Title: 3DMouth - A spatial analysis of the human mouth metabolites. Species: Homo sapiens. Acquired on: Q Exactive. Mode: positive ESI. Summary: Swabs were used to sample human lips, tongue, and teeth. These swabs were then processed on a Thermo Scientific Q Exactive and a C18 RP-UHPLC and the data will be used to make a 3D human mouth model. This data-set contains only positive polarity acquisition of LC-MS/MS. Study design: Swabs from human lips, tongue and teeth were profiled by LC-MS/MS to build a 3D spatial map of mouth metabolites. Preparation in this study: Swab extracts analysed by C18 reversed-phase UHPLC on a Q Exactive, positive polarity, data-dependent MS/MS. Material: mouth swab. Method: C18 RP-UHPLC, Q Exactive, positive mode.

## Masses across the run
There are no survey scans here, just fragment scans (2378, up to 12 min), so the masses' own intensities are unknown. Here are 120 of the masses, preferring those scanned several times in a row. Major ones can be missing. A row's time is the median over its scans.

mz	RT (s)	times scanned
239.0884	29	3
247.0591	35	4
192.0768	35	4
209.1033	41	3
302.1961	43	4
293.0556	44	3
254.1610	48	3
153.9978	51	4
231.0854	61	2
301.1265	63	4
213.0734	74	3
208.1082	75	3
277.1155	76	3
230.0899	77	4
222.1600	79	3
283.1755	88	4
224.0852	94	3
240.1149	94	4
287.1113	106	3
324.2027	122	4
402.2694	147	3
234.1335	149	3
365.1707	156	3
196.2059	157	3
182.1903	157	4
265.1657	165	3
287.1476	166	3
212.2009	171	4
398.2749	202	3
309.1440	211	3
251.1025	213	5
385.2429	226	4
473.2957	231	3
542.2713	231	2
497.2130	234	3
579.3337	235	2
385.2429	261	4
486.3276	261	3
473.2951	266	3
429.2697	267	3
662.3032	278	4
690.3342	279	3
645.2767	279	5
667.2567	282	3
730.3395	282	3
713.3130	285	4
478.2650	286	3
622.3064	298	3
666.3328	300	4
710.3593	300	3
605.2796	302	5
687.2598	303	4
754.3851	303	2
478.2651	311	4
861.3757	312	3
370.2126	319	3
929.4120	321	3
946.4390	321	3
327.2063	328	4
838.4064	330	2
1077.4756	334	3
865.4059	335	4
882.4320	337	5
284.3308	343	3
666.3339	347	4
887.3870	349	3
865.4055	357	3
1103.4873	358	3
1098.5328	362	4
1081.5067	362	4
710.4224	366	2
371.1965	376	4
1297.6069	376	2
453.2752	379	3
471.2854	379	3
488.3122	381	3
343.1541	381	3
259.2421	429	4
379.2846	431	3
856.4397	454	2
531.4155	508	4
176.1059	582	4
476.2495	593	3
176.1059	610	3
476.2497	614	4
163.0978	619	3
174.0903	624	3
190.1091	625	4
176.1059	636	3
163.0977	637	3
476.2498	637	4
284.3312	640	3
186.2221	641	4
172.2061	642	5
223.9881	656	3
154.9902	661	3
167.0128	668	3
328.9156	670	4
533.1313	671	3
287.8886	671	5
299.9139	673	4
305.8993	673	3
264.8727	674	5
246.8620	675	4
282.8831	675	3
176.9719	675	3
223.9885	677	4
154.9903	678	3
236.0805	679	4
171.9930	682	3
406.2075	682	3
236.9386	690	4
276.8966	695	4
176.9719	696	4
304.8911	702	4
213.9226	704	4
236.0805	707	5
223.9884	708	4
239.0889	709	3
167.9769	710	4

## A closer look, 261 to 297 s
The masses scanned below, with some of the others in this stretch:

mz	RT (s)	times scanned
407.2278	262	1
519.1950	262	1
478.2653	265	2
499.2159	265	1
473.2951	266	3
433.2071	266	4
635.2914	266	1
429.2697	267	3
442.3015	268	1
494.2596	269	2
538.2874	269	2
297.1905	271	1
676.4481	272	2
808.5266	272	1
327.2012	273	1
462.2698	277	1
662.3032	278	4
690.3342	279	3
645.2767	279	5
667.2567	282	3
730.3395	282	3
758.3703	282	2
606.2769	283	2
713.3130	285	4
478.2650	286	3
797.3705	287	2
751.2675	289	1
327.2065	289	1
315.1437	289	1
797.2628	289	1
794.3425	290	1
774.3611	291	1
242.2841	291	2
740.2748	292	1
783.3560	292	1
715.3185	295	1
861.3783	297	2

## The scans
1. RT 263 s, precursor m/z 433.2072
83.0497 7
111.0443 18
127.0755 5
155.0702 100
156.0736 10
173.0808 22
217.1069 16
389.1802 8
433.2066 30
Ion formula C20H33O10+; adduct and structure open. Likely class: Carboxylic acids and derivatives. May be an in-source fragment.
Peak assignments:
  83.0497 = C5H7O+
  111.0443 = C6H7O2+
  127.0755 = C7H11O2+
  173.0808 = C8H13O4+
  217.1069 = C10H17O5+
  389.1802 = C18H29O9+
  433.2066 = precursor

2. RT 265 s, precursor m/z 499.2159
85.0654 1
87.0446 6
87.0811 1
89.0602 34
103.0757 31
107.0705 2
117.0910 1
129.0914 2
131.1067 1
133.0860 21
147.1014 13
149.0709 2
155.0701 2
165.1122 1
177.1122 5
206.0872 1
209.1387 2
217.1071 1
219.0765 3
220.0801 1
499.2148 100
Likely formula C22H36O11 ([M+Na]+, ion C22H36NaO11+). Likely class: Carboxylic acids and derivatives. Another ion of the same compound would help confirm this.
Peak assignments:
  85.0654 = C5H9O+
  87.0446 = C4H7O2+
  89.0602 = C4H9O2+
  103.0757 = C5H11O2+
  107.0705 = C4H11O3+
  129.0914 = C7H13O2+
  131.1067 = C7H15O2+
  147.1014 = C7H15O3+
  177.1122 = C8H17O4+
  209.1387 = C9H21O5+
  217.1071 = C10H17O5+
  499.2148 = precursor

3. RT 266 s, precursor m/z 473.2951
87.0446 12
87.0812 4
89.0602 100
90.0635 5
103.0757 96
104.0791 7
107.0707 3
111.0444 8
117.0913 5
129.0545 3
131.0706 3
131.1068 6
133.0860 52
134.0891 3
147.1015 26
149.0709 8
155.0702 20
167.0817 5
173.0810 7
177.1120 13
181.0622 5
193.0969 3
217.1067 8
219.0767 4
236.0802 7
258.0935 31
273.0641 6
Likely formula C21H44O11 ([M+H]+, ion C21H45O11+). Likely class: Organooxygen compounds.
Peak assignments:
  87.0446 = C4H7O2+
  89.0602 = C4H9O2+
  103.0757 = C5H11O2+
  111.0444 = C6H7O2+
  117.0913 = C6H13O2+
  131.1068 = C7H15O2+
  147.1015 = C7H15O3+
  173.0810 = C8H13O4+
  177.1120 = C8H17O4+
  217.1067 = C10H17O5+

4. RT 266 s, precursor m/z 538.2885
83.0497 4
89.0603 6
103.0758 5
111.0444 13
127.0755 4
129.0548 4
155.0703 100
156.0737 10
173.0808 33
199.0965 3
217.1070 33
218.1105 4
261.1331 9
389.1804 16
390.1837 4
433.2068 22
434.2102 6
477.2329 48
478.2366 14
Likely formula C24H40O12 ([M+NH4]+, ion C24H44NO12+). Likely class: Carboxylic acids and derivatives.
Peak assignments:
  83.0497 = C5H7O+
  89.0603 = C4H9O2+
  103.0758 = C5H11O2+
  111.0444 = C6H7O2+
  129.0548 = C6H9O3+
  173.0808 = C8H13O4+
  217.1070 = C10H17O5+
  261.1331 = C12H21O6+
  389.1804 = C18H29O9+
  433.2068 = C20H33O10+
  477.2329 = C22H37O11+

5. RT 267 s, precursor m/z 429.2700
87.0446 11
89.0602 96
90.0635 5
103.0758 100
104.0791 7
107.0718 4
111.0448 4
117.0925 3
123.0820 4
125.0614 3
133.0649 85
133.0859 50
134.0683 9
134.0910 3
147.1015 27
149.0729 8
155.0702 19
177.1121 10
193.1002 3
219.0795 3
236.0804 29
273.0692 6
Likely formula C19H40O10 ([M+H]+, ion C19H41O10+). Likely class: Organooxygen compounds.
Peak assignments:
  87.0446 = C4H7O2+
  89.0602 = C4H9O2+
  103.0758 = C5H11O2+
  111.0448 = C6H7O2+
  133.0649 = C9H9O+
  147.1015 = C7H15O3+
  177.1121 = C8H17O4+
Possible structures for C19H40O10 [M+H]+ (probability):
  nonaethylene glycol monomethyl ether, COCCOCCOCCOCCOCCOCCOCCOCCOCCO: 27%
  none of these: 73%

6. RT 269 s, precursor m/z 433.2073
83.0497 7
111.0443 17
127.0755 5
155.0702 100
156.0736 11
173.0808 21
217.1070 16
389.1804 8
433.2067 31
Ion formula C20H33O10+; adduct and structure open. Likely class: Carboxylic acids and derivatives. May be an in-source fragment.
Peak assignments:
  83.0497 = C5H7O+
  111.0443 = C6H7O2+
  127.0755 = C7H11O2+
  173.0808 = C8H13O4+
  217.1070 = C10H17O5+
  389.1804 = C18H29O9+
  433.2067 = precursor

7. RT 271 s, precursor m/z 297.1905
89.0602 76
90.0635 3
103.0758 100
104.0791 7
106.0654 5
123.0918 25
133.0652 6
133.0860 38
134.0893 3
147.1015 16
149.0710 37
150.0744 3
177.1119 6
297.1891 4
Likely formula C13H28O7 ([M+H]+, ion C13H29O7+). Likely class: Organooxygen compounds.
Peak assignments:
  89.0602 = C4H9O2+
  103.0758 = C5H11O2+
  133.0652 = C9H9O+
  147.1015 = C7H15O3+
  177.1119 = C8H17O4+
  297.1891 = precursor
Possible structures for C13H28O7 [M+H]+ (probability):
  hexaethylene glycol monomethyl ether, COCCOCCOCCOCCOCCOCCO: 55%
  none of these: 45%

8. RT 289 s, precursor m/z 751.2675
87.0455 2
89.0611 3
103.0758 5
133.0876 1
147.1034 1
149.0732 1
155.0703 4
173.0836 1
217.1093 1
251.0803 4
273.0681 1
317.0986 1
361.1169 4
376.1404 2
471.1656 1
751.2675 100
Small ions: 89.0611 C4H9O2+, 87.0455 C4H7O2+. Commonly read as 89.0611 (polyethylene glycol unit), though other structures fit.

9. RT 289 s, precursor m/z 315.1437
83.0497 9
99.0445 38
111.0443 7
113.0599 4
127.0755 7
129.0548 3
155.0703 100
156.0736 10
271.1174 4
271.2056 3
Ranked ion formulas (unconfirmed): C15H23O7+, score 0.61. If right, neutral C15H22O7, [M+H]+. Assuming C15H23O7+: peaks explained: 127.0755 C7H11O2+, 111.0443 C6H7O2+, 99.0445 C5H7O2+, 83.0497 C5H7O+.

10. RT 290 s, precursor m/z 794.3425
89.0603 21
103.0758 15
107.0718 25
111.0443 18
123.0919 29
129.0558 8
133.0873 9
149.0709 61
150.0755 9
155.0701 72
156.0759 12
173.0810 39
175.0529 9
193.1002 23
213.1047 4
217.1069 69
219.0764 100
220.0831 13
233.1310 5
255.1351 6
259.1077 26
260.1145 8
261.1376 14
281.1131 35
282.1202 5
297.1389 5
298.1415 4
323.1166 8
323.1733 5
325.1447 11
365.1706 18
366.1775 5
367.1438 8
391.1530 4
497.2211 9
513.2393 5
Small ions: 123.0919 C7H11N2+, 89.0603 C4H9O2+. Commonly read as 89.0603 (polyethylene glycol unit), though other structures fit.

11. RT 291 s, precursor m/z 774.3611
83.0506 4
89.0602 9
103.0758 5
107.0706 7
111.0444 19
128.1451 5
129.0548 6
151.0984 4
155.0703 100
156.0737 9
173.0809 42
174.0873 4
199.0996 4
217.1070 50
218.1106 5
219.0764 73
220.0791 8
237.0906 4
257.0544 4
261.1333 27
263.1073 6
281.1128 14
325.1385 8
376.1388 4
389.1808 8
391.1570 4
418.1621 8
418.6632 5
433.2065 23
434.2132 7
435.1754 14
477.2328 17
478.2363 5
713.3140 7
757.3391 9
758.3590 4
Small ions: 107.0706 C4H11O3+, 89.0602 C4H9O2+.

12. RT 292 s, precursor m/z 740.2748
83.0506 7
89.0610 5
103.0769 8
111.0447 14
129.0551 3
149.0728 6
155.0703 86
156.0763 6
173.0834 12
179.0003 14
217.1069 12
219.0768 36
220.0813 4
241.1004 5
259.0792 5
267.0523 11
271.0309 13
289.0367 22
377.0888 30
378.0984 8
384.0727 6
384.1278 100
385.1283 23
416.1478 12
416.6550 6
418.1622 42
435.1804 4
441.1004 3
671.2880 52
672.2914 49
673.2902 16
Small ions: 89.0610 C4H9O2+, 83.0506 C5H7O+.

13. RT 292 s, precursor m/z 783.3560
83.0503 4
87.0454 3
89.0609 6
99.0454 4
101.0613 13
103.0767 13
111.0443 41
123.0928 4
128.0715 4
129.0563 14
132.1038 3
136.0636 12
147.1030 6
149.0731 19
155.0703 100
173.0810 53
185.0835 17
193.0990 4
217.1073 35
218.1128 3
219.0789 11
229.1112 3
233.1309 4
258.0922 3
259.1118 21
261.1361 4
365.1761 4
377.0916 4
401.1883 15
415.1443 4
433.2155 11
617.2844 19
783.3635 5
Small ions: 103.0767 C5H11O2+, 89.0609 C4H9O2+.

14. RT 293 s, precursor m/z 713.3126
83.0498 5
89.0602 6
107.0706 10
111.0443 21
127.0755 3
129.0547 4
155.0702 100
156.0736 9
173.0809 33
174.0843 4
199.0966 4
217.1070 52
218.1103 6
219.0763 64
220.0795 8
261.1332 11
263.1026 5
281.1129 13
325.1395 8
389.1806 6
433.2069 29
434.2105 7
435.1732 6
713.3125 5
Small ions: 107.0706 C4H11O3+, 89.0602 C4H9O2+.

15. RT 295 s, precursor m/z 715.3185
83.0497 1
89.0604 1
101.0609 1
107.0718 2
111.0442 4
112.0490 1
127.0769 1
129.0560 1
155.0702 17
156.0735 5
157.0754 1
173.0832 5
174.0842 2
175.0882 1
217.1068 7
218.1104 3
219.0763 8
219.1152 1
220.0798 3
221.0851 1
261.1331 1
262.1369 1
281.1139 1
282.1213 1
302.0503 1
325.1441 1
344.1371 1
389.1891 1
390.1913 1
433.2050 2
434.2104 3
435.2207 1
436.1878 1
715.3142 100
Likely formula C32H52O16 ([M+Na]+, ion C32H52NaO16+). Another ion of the same compound would help confirm this.
Peak assignments:
  83.0497 = C5H7O+
  89.0604 = C4H9O2+
  107.0718 = C4H11O3+
  111.0442 = C6H7O2+
  127.0769 = C7H11O2+
  129.0560 = C6H9O3+
  281.1139 = C16H18NaO3+
  715.3142 = precursor

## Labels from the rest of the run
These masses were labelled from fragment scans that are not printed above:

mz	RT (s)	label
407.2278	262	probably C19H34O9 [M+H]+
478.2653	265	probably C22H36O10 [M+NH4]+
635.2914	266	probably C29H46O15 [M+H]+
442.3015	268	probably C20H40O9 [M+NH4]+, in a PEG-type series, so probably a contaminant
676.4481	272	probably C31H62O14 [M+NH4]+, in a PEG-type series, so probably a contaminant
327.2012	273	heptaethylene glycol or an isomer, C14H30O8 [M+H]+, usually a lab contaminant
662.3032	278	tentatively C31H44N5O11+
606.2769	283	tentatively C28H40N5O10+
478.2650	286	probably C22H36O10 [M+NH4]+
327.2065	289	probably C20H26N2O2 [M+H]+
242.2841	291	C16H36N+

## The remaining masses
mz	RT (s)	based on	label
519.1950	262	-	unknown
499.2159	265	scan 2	probably C22H36O11 [M+Na]+
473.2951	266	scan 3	probably C21H44O11 [M+H]+, in a PEG-type series, so probably a contaminant
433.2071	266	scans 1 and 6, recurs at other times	C20H33O10+ (perhaps background, or a peak's tail)
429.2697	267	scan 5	probably C19H40O10 [M+H]+, in a PEG-type series, so probably a contaminant
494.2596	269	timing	probably [M+NH4]+ of the molecule that gives 499.2159 (C22H36O11)
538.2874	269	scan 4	probably C24H40O12 [M+NH4]+
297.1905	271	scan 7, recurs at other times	probably C13H28O7 [M+H]+ (perhaps background, or a peak's tail)
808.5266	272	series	probably a PEG-type polymer or detergent, one of a series with steps of C2H4O
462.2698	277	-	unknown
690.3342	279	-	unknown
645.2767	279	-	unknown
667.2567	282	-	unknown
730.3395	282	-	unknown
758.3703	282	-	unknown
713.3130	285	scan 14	unknown
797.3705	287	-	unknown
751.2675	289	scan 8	unknown
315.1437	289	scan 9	unknown
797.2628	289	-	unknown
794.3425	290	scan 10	unknown
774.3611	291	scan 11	unknown
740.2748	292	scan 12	unknown
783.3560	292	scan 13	unknown
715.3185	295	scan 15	probably C32H52O16 [M+Na]+
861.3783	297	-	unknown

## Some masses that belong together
- At 265 s, 2 masses probably come from one molecule, C22H36O11: 499.2159 [M+Na]+ and 494.2596 [M+NH4]+.